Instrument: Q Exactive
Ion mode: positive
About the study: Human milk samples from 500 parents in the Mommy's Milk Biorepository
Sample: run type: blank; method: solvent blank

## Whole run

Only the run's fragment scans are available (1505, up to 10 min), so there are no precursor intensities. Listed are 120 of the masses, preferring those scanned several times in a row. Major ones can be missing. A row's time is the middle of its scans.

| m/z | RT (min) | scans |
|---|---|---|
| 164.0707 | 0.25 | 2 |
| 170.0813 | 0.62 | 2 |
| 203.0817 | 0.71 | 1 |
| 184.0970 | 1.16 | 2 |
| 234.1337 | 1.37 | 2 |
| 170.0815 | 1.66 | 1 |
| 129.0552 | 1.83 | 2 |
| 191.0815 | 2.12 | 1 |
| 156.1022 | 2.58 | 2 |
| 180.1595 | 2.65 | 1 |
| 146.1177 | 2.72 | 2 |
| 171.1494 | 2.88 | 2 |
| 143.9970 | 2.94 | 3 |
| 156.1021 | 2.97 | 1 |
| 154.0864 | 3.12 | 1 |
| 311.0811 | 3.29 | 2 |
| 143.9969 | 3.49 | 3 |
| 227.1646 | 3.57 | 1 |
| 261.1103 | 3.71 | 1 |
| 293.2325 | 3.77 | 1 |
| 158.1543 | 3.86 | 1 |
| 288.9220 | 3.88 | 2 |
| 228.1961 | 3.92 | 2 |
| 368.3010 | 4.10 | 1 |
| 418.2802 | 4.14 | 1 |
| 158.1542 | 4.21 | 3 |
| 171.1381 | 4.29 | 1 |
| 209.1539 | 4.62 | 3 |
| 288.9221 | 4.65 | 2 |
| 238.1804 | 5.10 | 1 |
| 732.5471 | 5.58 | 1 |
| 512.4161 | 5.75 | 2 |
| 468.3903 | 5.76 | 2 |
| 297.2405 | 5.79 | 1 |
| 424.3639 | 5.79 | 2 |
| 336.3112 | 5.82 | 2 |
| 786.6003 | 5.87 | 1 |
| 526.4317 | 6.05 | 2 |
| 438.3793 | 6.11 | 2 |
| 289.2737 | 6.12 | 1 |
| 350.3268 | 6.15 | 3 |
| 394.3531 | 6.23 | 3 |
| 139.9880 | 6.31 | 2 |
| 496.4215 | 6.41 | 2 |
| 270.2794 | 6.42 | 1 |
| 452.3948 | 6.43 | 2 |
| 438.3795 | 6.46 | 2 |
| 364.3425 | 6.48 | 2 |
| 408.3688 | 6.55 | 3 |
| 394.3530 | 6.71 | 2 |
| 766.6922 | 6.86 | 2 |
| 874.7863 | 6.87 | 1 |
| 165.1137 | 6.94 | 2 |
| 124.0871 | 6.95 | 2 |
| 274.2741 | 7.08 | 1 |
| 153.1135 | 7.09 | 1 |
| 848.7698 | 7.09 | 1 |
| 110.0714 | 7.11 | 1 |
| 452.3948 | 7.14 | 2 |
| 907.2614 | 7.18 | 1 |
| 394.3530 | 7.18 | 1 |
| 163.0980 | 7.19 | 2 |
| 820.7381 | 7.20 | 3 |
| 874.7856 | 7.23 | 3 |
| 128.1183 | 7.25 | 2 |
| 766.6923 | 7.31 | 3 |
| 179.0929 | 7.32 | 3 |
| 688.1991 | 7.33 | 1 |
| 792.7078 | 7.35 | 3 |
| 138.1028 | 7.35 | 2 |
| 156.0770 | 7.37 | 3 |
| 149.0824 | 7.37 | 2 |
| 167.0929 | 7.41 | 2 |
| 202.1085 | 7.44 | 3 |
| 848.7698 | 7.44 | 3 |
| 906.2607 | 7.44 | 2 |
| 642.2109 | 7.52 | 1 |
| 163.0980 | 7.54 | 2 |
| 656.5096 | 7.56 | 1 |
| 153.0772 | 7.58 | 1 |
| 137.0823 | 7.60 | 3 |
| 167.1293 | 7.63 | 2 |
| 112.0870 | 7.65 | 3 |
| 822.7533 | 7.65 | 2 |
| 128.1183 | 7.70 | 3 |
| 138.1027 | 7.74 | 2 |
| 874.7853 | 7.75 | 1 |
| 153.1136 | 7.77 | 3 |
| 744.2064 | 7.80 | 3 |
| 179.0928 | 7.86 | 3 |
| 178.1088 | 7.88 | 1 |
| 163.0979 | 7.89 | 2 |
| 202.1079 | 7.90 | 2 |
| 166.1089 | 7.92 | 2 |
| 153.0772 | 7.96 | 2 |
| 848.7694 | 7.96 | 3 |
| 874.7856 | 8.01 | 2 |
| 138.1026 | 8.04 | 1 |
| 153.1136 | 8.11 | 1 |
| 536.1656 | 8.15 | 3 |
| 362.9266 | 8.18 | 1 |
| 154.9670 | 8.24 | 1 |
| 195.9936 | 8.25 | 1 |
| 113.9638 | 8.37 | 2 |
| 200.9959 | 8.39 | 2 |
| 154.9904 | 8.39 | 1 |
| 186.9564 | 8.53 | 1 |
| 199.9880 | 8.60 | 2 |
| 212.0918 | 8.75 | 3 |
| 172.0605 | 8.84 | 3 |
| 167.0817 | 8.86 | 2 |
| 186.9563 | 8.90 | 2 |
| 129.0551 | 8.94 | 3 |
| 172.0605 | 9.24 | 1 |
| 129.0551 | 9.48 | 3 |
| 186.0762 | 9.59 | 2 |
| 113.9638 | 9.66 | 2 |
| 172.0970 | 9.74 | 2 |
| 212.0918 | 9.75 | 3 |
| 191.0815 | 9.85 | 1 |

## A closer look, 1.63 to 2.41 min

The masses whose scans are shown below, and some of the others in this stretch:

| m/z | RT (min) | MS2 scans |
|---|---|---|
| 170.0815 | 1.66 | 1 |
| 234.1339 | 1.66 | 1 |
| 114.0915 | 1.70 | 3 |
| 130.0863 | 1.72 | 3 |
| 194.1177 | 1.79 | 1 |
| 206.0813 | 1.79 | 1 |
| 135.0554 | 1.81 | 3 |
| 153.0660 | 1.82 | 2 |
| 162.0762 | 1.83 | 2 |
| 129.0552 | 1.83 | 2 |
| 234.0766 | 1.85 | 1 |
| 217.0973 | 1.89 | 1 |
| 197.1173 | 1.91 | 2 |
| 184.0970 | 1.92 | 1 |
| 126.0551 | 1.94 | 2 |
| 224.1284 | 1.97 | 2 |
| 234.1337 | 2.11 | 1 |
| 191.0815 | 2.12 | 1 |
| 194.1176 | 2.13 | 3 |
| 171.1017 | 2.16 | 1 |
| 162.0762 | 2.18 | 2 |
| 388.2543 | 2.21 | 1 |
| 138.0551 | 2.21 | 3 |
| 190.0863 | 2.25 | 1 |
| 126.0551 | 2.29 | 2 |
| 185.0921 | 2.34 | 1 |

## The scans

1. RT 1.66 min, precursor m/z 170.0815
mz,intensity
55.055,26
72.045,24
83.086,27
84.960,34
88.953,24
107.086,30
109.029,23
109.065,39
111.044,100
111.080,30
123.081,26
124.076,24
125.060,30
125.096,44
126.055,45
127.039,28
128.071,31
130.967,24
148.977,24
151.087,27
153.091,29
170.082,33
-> Composition C8H12NO3+; not identified further. (p = 1.00).
Annotated peaks:
170.082 = precursor
128.071 = C6H10NO2+ loss of C2H2O
127.039 = C6H7O3+ loss of C2H5N
126.055 = C6H8NO2+ loss of C2H4O
125.060 = C7H9O2+ loss of CH3NO
124.076 = C7H10NO+ loss of CH2O2
111.080 = C7H11O+ loss of CHNO2
111.044 = C6H7O2+ loss of C2H5NO
109.065 = C7H9O+ loss of CH3NO2
109.029 = C6H5O2+ loss of C2H7NO
83.086 = C6H11+ loss of C2HNO3
72.045 = C3H6NO+ loss of C5H6O2
55.055 = C4H7+ loss of C4H5NO3

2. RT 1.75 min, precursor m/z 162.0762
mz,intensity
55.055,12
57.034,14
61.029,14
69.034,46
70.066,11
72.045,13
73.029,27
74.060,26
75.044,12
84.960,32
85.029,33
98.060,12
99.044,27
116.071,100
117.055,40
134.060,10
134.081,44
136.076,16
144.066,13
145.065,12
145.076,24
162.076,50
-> Composition C6H12NO4+; not identified further. (p = 1.00).
Annotated peaks:
162.076 = precursor
144.066 = C6H10NO3+ loss of H2O
134.081 = C5H12NO3+ loss of CO
117.055 = C5H9O3+ loss of CH3NO
116.071 = C5H10NO2+ loss of CH2O2
99.044 = C5H7O2+ loss of CH5NO2
98.060 = C5H8NO+ loss of CH2O2 + H2O
85.029 = C4H5O2+ loss of C2H7NO2
75.044 = C3H7O2+ loss of C3H5NO2
74.060 = C3H8NO+ loss of C3H4O3
73.029 = C3H5O2+ loss of C3H7NO2
72.045 = C3H6NO+ loss of C3H6O3
70.066 = C4H8N+ loss of C2H4O4
69.034 = C4H5O+ loss of C2H7NO3
61.029 = C2H5O2+ loss of C4H7NO2
57.034 = C3H5O+ loss of C3H7NO3
55.055 = C4H7+ loss of C2H5NO4

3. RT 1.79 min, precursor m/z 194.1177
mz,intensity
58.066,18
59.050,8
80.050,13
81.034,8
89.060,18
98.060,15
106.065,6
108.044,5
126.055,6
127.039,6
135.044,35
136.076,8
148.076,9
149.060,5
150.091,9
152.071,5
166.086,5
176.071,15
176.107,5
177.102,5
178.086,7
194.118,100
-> Composition C11H16NO2+; not identified further. (p = 0.99).
Annotated peaks:
194.118 = precursor
178.086 = C10H12NO2+ loss of CH4
176.107 = C11H14NO+ loss of H2O
166.086 = C9H12NO2+ loss of C2H4
152.071 = C8H10NO2+ loss of C3H6
150.091 = C9H12NO+ loss of C2H4O
149.060 = C9H9O2+ loss of C2H7N
148.076 = C9H10NO+ loss of C2H6O
136.076 = C8H10NO+ loss of C3H6O
135.044 = C8H7O2+ loss of C3H9N
126.055 = C6H8NO2+ loss of C5H8
108.044 = C6H6NO+ loss of C5H10O
106.065 = C7H8N+ loss of C4H8O2
98.060 = C5H8NO+ loss of C6H8O
81.034 = C5H5O+ loss of C6H11NO
80.050 = C5H6N+ loss of C6H10O2
59.050 = C3H7O+ loss of C8H9NO
58.066 = C3H8N+ loss of C8H8O2
Candidates, with the chance of each:
(3-carboxyphenyl)methyl-trimethylazanium, C[N+](C)(C)Cc1cccc(C(=O)O)c1 as [M]+ 0.21
(4-carboxyphenyl)methyl-trimethylazanium, C[N+](C)(C)Cc1ccc(C(=O)O)cc1 as [M]+ 0.15
1,3-Benzodioxolylbutanamine, CCC(N)Cc1ccc2c(c1)OCO2 as [M+H]+ 0.08
C[N+](C)(C)Cc1ccc2c(c1)OCO2 as [M]+ (in silico) 0.03
something else 0.53

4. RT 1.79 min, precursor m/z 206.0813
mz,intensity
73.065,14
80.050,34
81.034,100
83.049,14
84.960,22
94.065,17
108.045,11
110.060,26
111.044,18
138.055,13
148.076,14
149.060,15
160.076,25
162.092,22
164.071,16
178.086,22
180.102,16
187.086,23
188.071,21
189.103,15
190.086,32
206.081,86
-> Composition C11H12NO3+; not identified further. (p = 0.99).
Annotated peaks:
206.081 = precursor
188.071 = C11H10NO2+ loss of H2O
178.086 = C10H12NO2+ loss of CO
164.071 = C9H10NO2+ loss of C2H2O
162.092 = C10H12NO+ loss of CO2
160.076 = C10H10NO+ loss of CH2O2
149.060 = C9H9O2+ loss of C2H3NO
148.076 = C9H10NO+ loss of C2H2O2
138.055 = C7H8NO2+ loss of C4H4O
111.044 = C6H7O2+ loss of C5H5NO
110.060 = C6H8NO+ loss of C5H4O2
108.045 = C6H6NO+ loss of C5H6O2
94.065 = C6H8N+ loss of C5H4O3
83.049 = C5H7O+ loss of C6H5NO2
81.034 = C5H5O+ loss of C6H7NO2
80.050 = C5H6N+ loss of C6H6O3

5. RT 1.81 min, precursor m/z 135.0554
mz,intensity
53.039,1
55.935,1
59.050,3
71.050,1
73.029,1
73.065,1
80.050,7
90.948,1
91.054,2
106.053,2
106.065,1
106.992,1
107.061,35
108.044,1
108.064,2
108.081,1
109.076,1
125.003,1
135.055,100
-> Composition C7H7N2O+; not identified further. (p = 1.00).
Annotated peaks:
135.055 = precursor
107.061 = C6H7N2+ loss of CO
80.050 = C5H6N+ loss of C2HNO

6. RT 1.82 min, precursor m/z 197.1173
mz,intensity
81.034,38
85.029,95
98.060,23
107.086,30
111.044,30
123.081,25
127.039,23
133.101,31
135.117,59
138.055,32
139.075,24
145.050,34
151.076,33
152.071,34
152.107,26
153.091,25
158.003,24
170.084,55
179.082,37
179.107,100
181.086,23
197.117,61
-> Losses from the precursor: H2O to 179.107, C2H6O to 151.076, CH2O2 + H2O to 133.101. Fragments with one fitting formula: 152.107 C9H14NO+, 152.071 C8H10NO2+, 151.076 C9H11O2+, 138.055 C7H8NO2+, 135.117 C10H15+, 133.101 C10H13+, 127.039 C6H7O3+, 123.081 C8H11O+, 111.044 C6H7O2+, 107.086 C8H11+, 85.029 C4H5O2+, 81.034 C5H5O+.

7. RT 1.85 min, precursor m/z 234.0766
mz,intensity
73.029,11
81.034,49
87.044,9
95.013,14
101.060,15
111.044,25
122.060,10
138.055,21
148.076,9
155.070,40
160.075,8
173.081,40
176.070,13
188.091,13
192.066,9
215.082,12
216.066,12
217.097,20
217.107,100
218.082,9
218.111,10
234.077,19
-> Best ion formula, uncertain: C12H12NO4+. The call may need more than this one scan.

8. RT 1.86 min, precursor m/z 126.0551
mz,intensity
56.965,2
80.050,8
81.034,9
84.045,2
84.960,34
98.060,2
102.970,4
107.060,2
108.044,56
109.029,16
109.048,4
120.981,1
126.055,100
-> Likely formula C6H7NO2 ([M+H]+, ion C6H8NO2+). (p = 0.96). Likely class: Phenols.
Annotated peaks:
126.055 = precursor
109.029 = C6H5O2+ loss of NH3
108.044 = C6H6NO+ loss of H2O
81.034 = C5H5O+ loss of CH3NO
80.050 = C5H6N+ loss of CH2O2
Candidates for C6H7NO2 [M+H]+, with the chance of each:
4-aminobenzene-1,3-diol, Nc1ccc(O)cc1O 0.06
4-Aminocatechol, Nc1ccc(O)c(O)c1 0.06
3-aminobenzene-1,2-diol, Nc1cccc(O)c1O 0.06
2-aminobenzene-1,3-diol, Nc1c(O)cccc1O 0.05
aminohydroquinone, Nc1cc(O)ccc1O 0.04
something else 0.73

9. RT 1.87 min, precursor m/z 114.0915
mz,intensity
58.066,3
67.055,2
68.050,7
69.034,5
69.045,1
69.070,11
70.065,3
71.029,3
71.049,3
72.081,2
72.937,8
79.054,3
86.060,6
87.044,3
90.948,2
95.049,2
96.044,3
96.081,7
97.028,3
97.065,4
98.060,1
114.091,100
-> Composition C6H12NO+; not identified further. (p = 1.00).
Annotated peaks:
114.091 = precursor
98.060 = C5H8NO+ loss of CH4
97.065 = C6H9O+ loss of NH3
96.081 = C6H10N+ loss of H2O
86.060 = C4H8NO+ loss of C2H4
79.054 = C6H7+ loss of H2O + NH3
72.081 = C4H10N+ loss of C2H2O
71.049 = C4H7O+ loss of C2H5N
70.065 = C4H8N+ loss of C2H4O
69.070 = C5H9+ loss of CH3NO
69.034 = C4H5O+ loss of C2H7N
68.050 = C4H6N+ loss of C2H6O
67.055 = C5H7+ loss of CH5NO
58.066 = C3H8N+ loss of C3H4O

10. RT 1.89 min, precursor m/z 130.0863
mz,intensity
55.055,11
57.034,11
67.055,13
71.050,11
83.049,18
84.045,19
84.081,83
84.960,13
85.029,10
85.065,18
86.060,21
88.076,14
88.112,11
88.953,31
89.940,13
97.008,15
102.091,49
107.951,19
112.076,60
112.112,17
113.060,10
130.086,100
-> Likely formula C6H11NO2 ([M+H]+, ion C6H12NO2+). (p = 0.81).
Annotated peaks:
130.086 = precursor
113.060 = C6H9O2+ loss of NH3
112.076 = C6H10NO+ loss of H2O
102.091 = C5H12NO+ loss of CO
88.076 = C4H10NO+ loss of C2H2O
86.060 = C4H8NO+ loss of C2H4O
85.065 = C5H9O+ loss of CH3NO
85.029 = C4H5O2+ loss of C2H7N
84.081 = C5H10N+ loss of CH2O2
84.045 = C4H6NO+ loss of C2H6O
83.049 = C5H7O+ loss of CH5NO
71.050 = C4H7O+ loss of C2H5NO
67.055 = C5H7+ loss of CH5NO2
57.034 = C3H5O+ loss of C3H7NO
55.055 = C4H7+ loss of C2H5NO2

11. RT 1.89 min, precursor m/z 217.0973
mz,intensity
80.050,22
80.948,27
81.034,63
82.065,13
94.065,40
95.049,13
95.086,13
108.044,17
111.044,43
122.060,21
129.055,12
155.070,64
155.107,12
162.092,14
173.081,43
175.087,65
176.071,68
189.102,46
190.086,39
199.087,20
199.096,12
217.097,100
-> Composition C12H13N2O2+; not identified further. (p = 0.99).
Annotated peaks:
217.097 = precursor
199.087 = C12H11N2O+ loss of H2O
190.086 = C11H12NO2+ loss of HCN
189.102 = C11H13N2O+ loss of CO
176.071 = C10H10NO2+ loss of C2H3N
175.087 = C10H11N2O+ loss of C2H2O
162.092 = C10H12NO+ loss of C2HNO
122.060 = C7H8NO+ loss of C5H5NO
111.044 = C6H7O2+ loss of C6H6N2
108.044 = C6H6NO+ loss of C6H7NO
95.049 = C6H7O+ loss of C6H6N2O
94.065 = C6H8N+ loss of C6H5NO2
82.065 = C5H8N+ loss of C7H5NO2
81.034 = C5H5O+ loss of C7H8N2O
80.050 = C5H6N+ loss of C7H7NO2

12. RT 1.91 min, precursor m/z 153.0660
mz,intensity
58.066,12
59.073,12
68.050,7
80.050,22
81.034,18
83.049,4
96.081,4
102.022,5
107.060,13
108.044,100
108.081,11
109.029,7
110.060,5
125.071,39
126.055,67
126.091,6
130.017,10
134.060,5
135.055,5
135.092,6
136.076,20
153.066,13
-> Likely formula C7H8N2O2 ([M+H]+, ion C7H9N2O2+). (p = 0.85).
Annotated peaks:
153.066 = precursor
135.055 = C7H7N2O+ loss of H2O
126.055 = C6H8NO2+ loss of HCN
125.071 = C6H9N2O+ loss of CO
110.060 = C6H8NO+ loss of HNCO
109.029 = C6H5O2+ loss of CH4N2
108.044 = C6H6NO+ loss of CH3NO
107.060 = C6H7N2+ loss of CH2O2
83.049 = C5H7O+ loss of C2H2N2O
81.034 = C5H5O+ loss of C2H4N2O
80.050 = C5H6N+ loss of C2H3NO2
68.050 = C4H6N+ loss of C3H3NO2

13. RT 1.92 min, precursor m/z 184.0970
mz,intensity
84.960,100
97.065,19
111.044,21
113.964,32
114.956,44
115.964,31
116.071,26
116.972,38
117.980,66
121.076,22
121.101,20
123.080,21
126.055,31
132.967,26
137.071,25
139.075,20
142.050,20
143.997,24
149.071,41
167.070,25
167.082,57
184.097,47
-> Best ion formula, uncertain: C9H14NO3+. Much of the strong signal is not assigned to this ion.

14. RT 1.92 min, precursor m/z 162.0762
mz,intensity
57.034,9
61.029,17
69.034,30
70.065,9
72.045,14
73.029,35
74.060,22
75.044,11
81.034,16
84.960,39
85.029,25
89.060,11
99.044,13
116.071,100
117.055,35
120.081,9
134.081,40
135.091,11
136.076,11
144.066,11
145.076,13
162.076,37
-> Composition C6H12NO4+; not identified further. (p = 1.00).
Annotated peaks:
162.076 = precursor
144.066 = C6H10NO3+ loss of H2O
134.081 = C5H12NO3+ loss of CO
117.055 = C5H9O3+ loss of CH3NO
116.071 = C5H10NO2+ loss of CH2O2
99.044 = C5H7O2+ loss of CH5NO2
89.060 = C4H9O2+ loss of C2H3NO2
85.029 = C4H5O2+ loss of C2H7NO2
81.034 = C5H5O+
75.044 = C3H7O2+ loss of C3H5NO2
74.060 = C3H8NO+ loss of C3H4O3
73.029 = C3H5O2+ loss of C3H7NO2
72.045 = C3H6NO+ loss of C3H6O3
70.065 = C4H8N+ loss of C2H4O4
69.034 = C4H5O+ loss of C2H7NO3
61.029 = C2H5O2+ loss of C4H7NO2
57.034 = C3H5O+ loss of C3H7NO3

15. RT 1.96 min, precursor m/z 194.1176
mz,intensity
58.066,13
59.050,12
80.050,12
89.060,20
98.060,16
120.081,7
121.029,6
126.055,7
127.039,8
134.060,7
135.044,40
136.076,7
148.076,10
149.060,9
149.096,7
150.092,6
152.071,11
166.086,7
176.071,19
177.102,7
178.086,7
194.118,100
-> Composition C11H16NO2+; not identified further. (p = 0.99).
Annotated peaks:
194.118 = precursor
178.086 = C10H12NO2+ loss of CH4
166.086 = C9H12NO2+ loss of C2H4
152.071 = C8H10NO2+ loss of C3H6
150.092 = C9H12NO+ loss of C2H4O
149.096 = C10H13O+ loss of CH3NO
149.060 = C9H9O2+ loss of C2H7N
148.076 = C9H10NO+ loss of C2H6O
136.076 = C8H10NO+ loss of C3H6O
135.044 = C8H7O2+ loss of C3H9N
134.060 = C8H8NO+ loss of C3H8O
126.055 = C6H8NO2+ loss of C5H8
121.029 = C7H5O2+ loss of C4H11N
120.081 = C8H10N+ loss of C3H6O2
98.060 = C5H8NO+ loss of C6H8O
80.050 = C5H6N+ loss of C6H10O2
59.050 = C3H7O+ loss of C8H9NO
58.066 = C3H8N+ loss of C8H8O2
Candidates, with the chance of each:
(3-carboxyphenyl)methyl-trimethylazanium, C[N+](C)(C)Cc1cccc(C(=O)O)c1 as [M]+ 0.21
(4-carboxyphenyl)methyl-trimethylazanium, C[N+](C)(C)Cc1ccc(C(=O)O)cc1 as [M]+ 0.15
1,3-Benzodioxolylbutanamine, CCC(N)Cc1ccc2c(c1)OCO2 as [M+H]+ 0.08
C[N+](C)(C)Cc1ccc2c(c1)OCO2 as [M]+ (in silico) 0.03
something else 0.53

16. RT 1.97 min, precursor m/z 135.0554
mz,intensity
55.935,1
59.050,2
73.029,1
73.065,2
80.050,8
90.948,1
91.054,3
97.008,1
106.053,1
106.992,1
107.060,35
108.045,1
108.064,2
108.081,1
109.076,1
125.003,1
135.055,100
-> Composition C7H7N2O+; not identified further. (p = 1.00).
Annotated peaks:
135.055 = precursor
107.060 = C6H7N2+ loss of CO
80.050 = C5H6N+ loss of C2HNO

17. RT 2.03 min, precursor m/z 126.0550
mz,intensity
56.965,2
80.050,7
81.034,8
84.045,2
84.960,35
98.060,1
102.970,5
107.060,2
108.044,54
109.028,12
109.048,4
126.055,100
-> Likely formula C6H7NO2 ([M+H]+, ion C6H8NO2+). (p = 0.96). Likely class: Phenols.
Annotated peaks:
126.055 = precursor
109.028 = C6H5O2+ loss of NH3
108.044 = C6H6NO+ loss of H2O
81.034 = C5H5O+ loss of CH3NO
80.050 = C5H6N+ loss of CH2O2
Candidates for C6H7NO2 [M+H]+, with the chance of each:
4-aminobenzene-1,3-diol, Nc1ccc(O)cc1O 0.11
4-Aminocatechol, Nc1ccc(O)c(O)c1 0.11
3-aminobenzene-1,2-diol, Nc1cccc(O)c1O 0.07
2-aminobenzene-1,3-diol, Nc1c(O)cccc1O 0.05
aminohydroquinone, Nc1cc(O)ccc1O 0.04
something else 0.62

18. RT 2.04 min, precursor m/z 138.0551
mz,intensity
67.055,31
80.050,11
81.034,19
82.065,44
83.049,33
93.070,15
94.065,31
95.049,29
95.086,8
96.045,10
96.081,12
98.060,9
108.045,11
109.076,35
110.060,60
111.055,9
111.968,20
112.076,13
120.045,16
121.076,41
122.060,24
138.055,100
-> Composition C7H8NO2+; not identified further. (p = 0.99).
Annotated peaks:
138.055 = precursor
120.045 = C7H6NO+ loss of H2O
110.060 = C6H8NO+ loss of CO
108.045 = C6H6NO+ loss of CH2O
96.045 = C5H6NO+ loss of C2H2O
95.049 = C6H7O+ loss of HNCO
94.065 = C6H8N+ loss of CO2
83.049 = C5H7O+ loss of C2HNO
82.065 = C5H8N+ loss of C2O2
81.034 = C5H5O+ loss of C2H3NO
80.050 = C5H6N+ loss of C2H2O2
67.055 = C5H7+ loss of C2HNO2

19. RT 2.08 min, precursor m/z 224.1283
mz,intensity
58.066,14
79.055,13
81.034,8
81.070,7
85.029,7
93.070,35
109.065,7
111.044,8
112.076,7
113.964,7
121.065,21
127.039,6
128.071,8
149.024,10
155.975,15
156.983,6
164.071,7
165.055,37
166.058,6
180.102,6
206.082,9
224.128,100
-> Composition C12H18NO3+; not identified further. (p = 0.99).
Annotated peaks:
224.128 = precursor
180.102 = C10H14NO2+ loss of C2H4O
165.055 = C9H9O3+ loss of C3H9N
164.071 = C9H10NO2+ loss of C3H8O
128.071 = C6H10NO2+ loss of C6H8O
127.039 = C6H7O3+ loss of C6H11N
121.065 = C8H9O+ loss of C4H9NO2
112.076 = C6H10NO+ loss of C6H8O2
111.044 = C6H7O2+ loss of C6H11NO
109.065 = C7H9O+ loss of C5H9NO2
93.070 = C7H9+ loss of C5H9NO3
85.029 = C4H5O2+ loss of C8H13NO
81.070 = C6H9+ loss of C6H9NO3
81.034 = C5H5O+ loss of C7H13NO2
79.055 = C6H7+ loss of C6H11NO3
58.066 = C3H8N+ loss of C9H10O3

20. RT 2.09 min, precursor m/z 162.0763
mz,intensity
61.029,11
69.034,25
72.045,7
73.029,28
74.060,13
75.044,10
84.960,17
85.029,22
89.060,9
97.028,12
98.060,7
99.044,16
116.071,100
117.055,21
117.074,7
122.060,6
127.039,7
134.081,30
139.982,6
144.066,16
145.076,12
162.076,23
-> Composition C6H12NO4+; not identified further. (p = 1.00).
Annotated peaks:
162.076 = precursor
144.066 = C6H10NO3+ loss of H2O
134.081 = C5H12NO3+ loss of CO
127.039 = C6H7O3+ loss of H2O + NH3
117.055 = C5H9O3+ loss of CH3NO
116.071 = C5H10NO2+ loss of CH2O2
99.044 = C5H7O2+ loss of CH5NO2
98.060 = C5H8NO+ loss of CH2O2 + H2O
97.028 = C5H5O2+
89.060 = C4H9O2+ loss of C2H3NO2
85.029 = C4H5O2+ loss of C2H7NO2
75.044 = C3H7O2+ loss of C3H5NO2
74.060 = C3H8NO+ loss of C3H4O3
73.029 = C3H5O2+ loss of C3H7NO2
72.045 = C3H6NO+ loss of C3H6O3
69.034 = C4H5O+ loss of C2H7NO3
61.029 = C2H5O2+ loss of C4H7NO2

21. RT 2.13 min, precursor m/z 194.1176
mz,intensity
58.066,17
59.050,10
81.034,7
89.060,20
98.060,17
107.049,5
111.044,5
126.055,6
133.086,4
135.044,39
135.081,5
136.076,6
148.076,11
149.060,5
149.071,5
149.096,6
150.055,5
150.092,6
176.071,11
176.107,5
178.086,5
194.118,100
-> Composition C11H16NO2+; not identified further. (p = 0.99).
Annotated peaks:
194.118 = precursor
178.086 = C10H12NO2+ loss of CH4
176.107 = C11H14NO+ loss of H2O
150.092 = C9H12NO+ loss of C2H4O
150.055 = C8H8NO2+ loss of C3H8
149.096 = C10H13O+ loss of CH3NO
149.060 = C9H9O2+ loss of C2H7N
148.076 = C9H10NO+ loss of C2H6O
136.076 = C8H10NO+ loss of C3H6O
135.081 = C9H11O+ loss of C2H5NO
135.044 = C8H7O2+ loss of C3H9N
126.055 = C6H8NO2+ loss of C5H8
111.044 = C6H7O2+ loss of C5H9N
107.049 = C7H7O+ loss of C4H9NO
98.060 = C5H8NO+ loss of C6H8O
81.034 = C5H5O+ loss of C6H11NO
59.050 = C3H7O+ loss of C8H9NO
58.066 = C3H8N+ loss of C8H8O2
Candidates, with the chance of each:
(3-carboxyphenyl)methyl-trimethylazanium, C[N+](C)(C)Cc1cccc(C(=O)O)c1 as [M]+ 0.21
(4-carboxyphenyl)methyl-trimethylazanium, C[N+](C)(C)Cc1ccc(C(=O)O)cc1 as [M]+ 0.15
1,3-Benzodioxolylbutanamine, CCC(N)Cc1ccc2c(c1)OCO2 as [M+H]+ 0.08
C[N+](C)(C)Cc1ccc2c(c1)OCO2 as [M]+ (in silico) 0.03
something else 0.53

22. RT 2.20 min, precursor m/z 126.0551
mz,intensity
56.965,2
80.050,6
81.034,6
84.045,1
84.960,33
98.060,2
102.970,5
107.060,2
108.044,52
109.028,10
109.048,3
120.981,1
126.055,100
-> Likely formula C6H7NO2 ([M+H]+, ion C6H8NO2+). (p = 0.96).
Annotated peaks:
126.055 = precursor
109.028 = C6H5O2+ loss of NH3
108.044 = C6H6NO+ loss of H2O
81.034 = C5H5O+ loss of CH3NO
80.050 = C5H6N+ loss of CH2O2
Candidates for C6H7NO2 [M+H]+, with the chance of each:
4-aminobenzene-1,3-diol, Nc1ccc(O)cc1O 0.11
4-Aminocatechol, Nc1ccc(O)c(O)c1 0.11
3-aminobenzene-1,2-diol, Nc1cccc(O)c1O 0.07
2-aminobenzene-1,3-diol, Nc1c(O)cccc1O 0.05
aminohydroquinone, Nc1cc(O)ccc1O 0.04
something else 0.62

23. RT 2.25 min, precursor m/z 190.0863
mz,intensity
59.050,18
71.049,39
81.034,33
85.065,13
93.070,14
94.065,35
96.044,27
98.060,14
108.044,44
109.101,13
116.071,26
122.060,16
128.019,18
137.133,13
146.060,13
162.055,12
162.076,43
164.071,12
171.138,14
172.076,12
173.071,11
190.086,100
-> Best ion formula, uncertain: C11H12NO2+. (p = 0.82).
Annotated peaks:
190.086 = precursor
172.076 = C11H10NO+ loss of H2O
164.071 = C9H10NO2+ loss of C2H2
162.055 = C9H8NO2+ loss of C2H4
146.060 = C9H8NO+ loss of C2H4O
122.060 = C7H8NO+ loss of C4H4O
108.044 = C6H6NO+ loss of C5H6O
98.060 = C5H8NO+ loss of C6H4O
96.044 = C5H6NO+ loss of C6H6O
94.065 = C6H8N+ loss of C5H4O2
93.070 = C7H9+ loss of C4H3NO2
85.065 = C5H9O+ loss of C6H3NO
81.034 = C5H5O+ loss of C6H7NO
71.049 = C4H7O+ loss of C7H5NO
59.050 = C3H7O+ loss of C8H5NO

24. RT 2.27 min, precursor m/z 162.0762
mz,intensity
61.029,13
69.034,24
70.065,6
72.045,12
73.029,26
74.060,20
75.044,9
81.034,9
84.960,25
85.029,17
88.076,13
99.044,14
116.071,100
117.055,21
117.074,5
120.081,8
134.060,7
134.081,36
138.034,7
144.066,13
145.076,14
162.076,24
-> Composition C6H12NO4+; not identified further. (p = 1.00).
Annotated peaks:
162.076 = precursor
144.066 = C6H10NO3+ loss of H2O
134.081 = C5H12NO3+ loss of CO
117.055 = C5H9O3+ loss of CH3NO
116.071 = C5H10NO2+ loss of CH2O2
99.044 = C5H7O2+ loss of CH5NO2
88.076 = C4H10NO+ loss of C2H2O3
85.029 = C4H5O2+ loss of C2H7NO2
81.034 = C5H5O+
75.044 = C3H7O2+ loss of C3H5NO2
74.060 = C3H8NO+ loss of C3H4O3
73.029 = C3H5O2+ loss of C3H7NO2
72.045 = C3H6NO+ loss of C3H6O3
70.065 = C4H8N+ loss of C2H4O4
69.034 = C4H5O+ loss of C2H7NO3
61.029 = C2H5O2+ loss of C4H7NO2

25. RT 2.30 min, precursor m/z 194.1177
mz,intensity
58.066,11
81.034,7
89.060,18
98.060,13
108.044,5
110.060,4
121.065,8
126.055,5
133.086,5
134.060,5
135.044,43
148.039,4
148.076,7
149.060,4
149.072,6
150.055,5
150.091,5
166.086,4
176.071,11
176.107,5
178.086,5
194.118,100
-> Composition C11H16NO2+; not identified further. (p = 0.99).
Annotated peaks:
194.118 = precursor
178.086 = C10H12NO2+ loss of CH4
176.107 = C11H14NO+ loss of H2O
166.086 = C9H12NO2+ loss of C2H4
150.091 = C9H12NO+ loss of C2H4O
150.055 = C8H8NO2+ loss of C3H8
149.060 = C9H9O2+ loss of C2H7N
148.076 = C9H10NO+ loss of C2H6O
135.044 = C8H7O2+ loss of C3H9N
134.060 = C8H8NO+ loss of C3H8O
126.055 = C6H8NO2+ loss of C5H8
121.065 = C8H9O+ loss of C3H7NO
110.060 = C6H8NO+ loss of C5H8O
108.044 = C6H6NO+ loss of C5H10O
98.060 = C5H8NO+ loss of C6H8O
81.034 = C5H5O+ loss of C6H11NO
58.066 = C3H8N+ loss of C8H8O2
Candidates, with the chance of each:
(3-carboxyphenyl)methyl-trimethylazanium, C[N+](C)(C)Cc1cccc(C(=O)O)c1 as [M]+ 0.21
(4-carboxyphenyl)methyl-trimethylazanium, C[N+](C)(C)Cc1ccc(C(=O)O)cc1 as [M]+ 0.15
1,3-Benzodioxolylbutanamine, CCC(N)Cc1ccc2c(c1)OCO2 as [M+H]+ 0.08
C[N+](C)(C)Cc1ccc2c(c1)OCO2 as [M]+ (in silico) 0.03
something else 0.53

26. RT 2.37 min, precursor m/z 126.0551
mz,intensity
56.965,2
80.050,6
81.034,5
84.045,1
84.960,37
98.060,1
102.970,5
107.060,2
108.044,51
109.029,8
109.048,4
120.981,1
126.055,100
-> Likely formula C6H7NO2 ([M+H]+, ion C6H8NO2+). (p = 0.96). Likely class: Phenols.
Annotated peaks:
126.055 = precursor
109.029 = C6H5O2+ loss of NH3
108.044 = C6H6NO+ loss of H2O
81.034 = C5H5O+ loss of CH3NO
80.050 = C5H6N+ loss of CH2O2
Candidates for C6H7NO2 [M+H]+, with the chance of each:
4-aminobenzene-1,3-diol, Nc1ccc(O)cc1O 0.06
4-Aminocatechol, Nc1ccc(O)c(O)c1 0.06
3-aminobenzene-1,2-diol, Nc1cccc(O)c1O 0.06
2-aminobenzene-1,3-diol, Nc1c(O)cccc1O 0.05
aminohydroquinone, Nc1cc(O)ccc1O 0.04
something else 0.73

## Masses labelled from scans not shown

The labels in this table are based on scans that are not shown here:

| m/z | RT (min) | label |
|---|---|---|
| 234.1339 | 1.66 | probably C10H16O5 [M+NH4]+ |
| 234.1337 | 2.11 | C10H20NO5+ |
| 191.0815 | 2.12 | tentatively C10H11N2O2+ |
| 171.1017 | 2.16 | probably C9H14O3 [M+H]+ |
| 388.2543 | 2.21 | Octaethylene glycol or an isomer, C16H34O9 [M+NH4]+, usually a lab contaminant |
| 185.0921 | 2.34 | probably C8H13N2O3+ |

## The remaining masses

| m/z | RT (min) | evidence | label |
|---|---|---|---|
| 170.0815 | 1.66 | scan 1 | C8H12NO3+ |
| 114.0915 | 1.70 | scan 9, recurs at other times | C6H12NO+ (perhaps background, or a peak's tail) |
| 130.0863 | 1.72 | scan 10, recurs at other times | probably C6H11NO2 [M+H]+ (perhaps background, or a peak's tail) |
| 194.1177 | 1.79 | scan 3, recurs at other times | C11H16NO2+ (perhaps background, or a peak's tail) |
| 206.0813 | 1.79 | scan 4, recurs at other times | C11H12NO3+ (perhaps background, or a peak's tail) |
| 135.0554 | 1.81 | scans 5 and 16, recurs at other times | C7H7N2O+ (perhaps background, or a peak's tail) |
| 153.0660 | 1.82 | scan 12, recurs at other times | probably C7H8N2O2 [M+H]+ (perhaps background, or a peak's tail) |
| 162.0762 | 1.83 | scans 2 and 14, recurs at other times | C6H12NO4+ (perhaps background, or a peak's tail) |
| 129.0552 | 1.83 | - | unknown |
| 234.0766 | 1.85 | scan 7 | tentatively C12H12NO4+ |
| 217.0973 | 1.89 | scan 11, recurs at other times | C12H13N2O2+ (perhaps background, or a peak's tail) |
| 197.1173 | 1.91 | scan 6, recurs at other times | unknown (perhaps background, or a peak's tail) |
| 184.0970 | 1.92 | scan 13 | tentatively C9H14NO3+ (the spectrum may be mixed) |
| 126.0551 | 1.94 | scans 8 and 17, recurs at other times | probably C6H7NO2 [M+H]+ (perhaps background, or a peak's tail) |
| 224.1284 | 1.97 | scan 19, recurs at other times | C12H18NO3+ (perhaps background, or a peak's tail) |
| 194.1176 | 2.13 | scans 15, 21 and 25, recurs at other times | C11H16NO2+ (perhaps background, or a peak's tail) |
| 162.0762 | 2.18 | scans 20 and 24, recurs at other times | C6H12NO4+ (perhaps background, or a peak's tail) |
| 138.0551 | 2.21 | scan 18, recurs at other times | C7H8NO2+ (perhaps background, or a peak's tail) |
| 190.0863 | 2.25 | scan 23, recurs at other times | tentatively C11H12NO2+ (perhaps background, or a peak's tail) |
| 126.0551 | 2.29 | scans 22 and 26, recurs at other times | probably C6H7NO2 [M+H]+ (perhaps background, or a peak's tail) |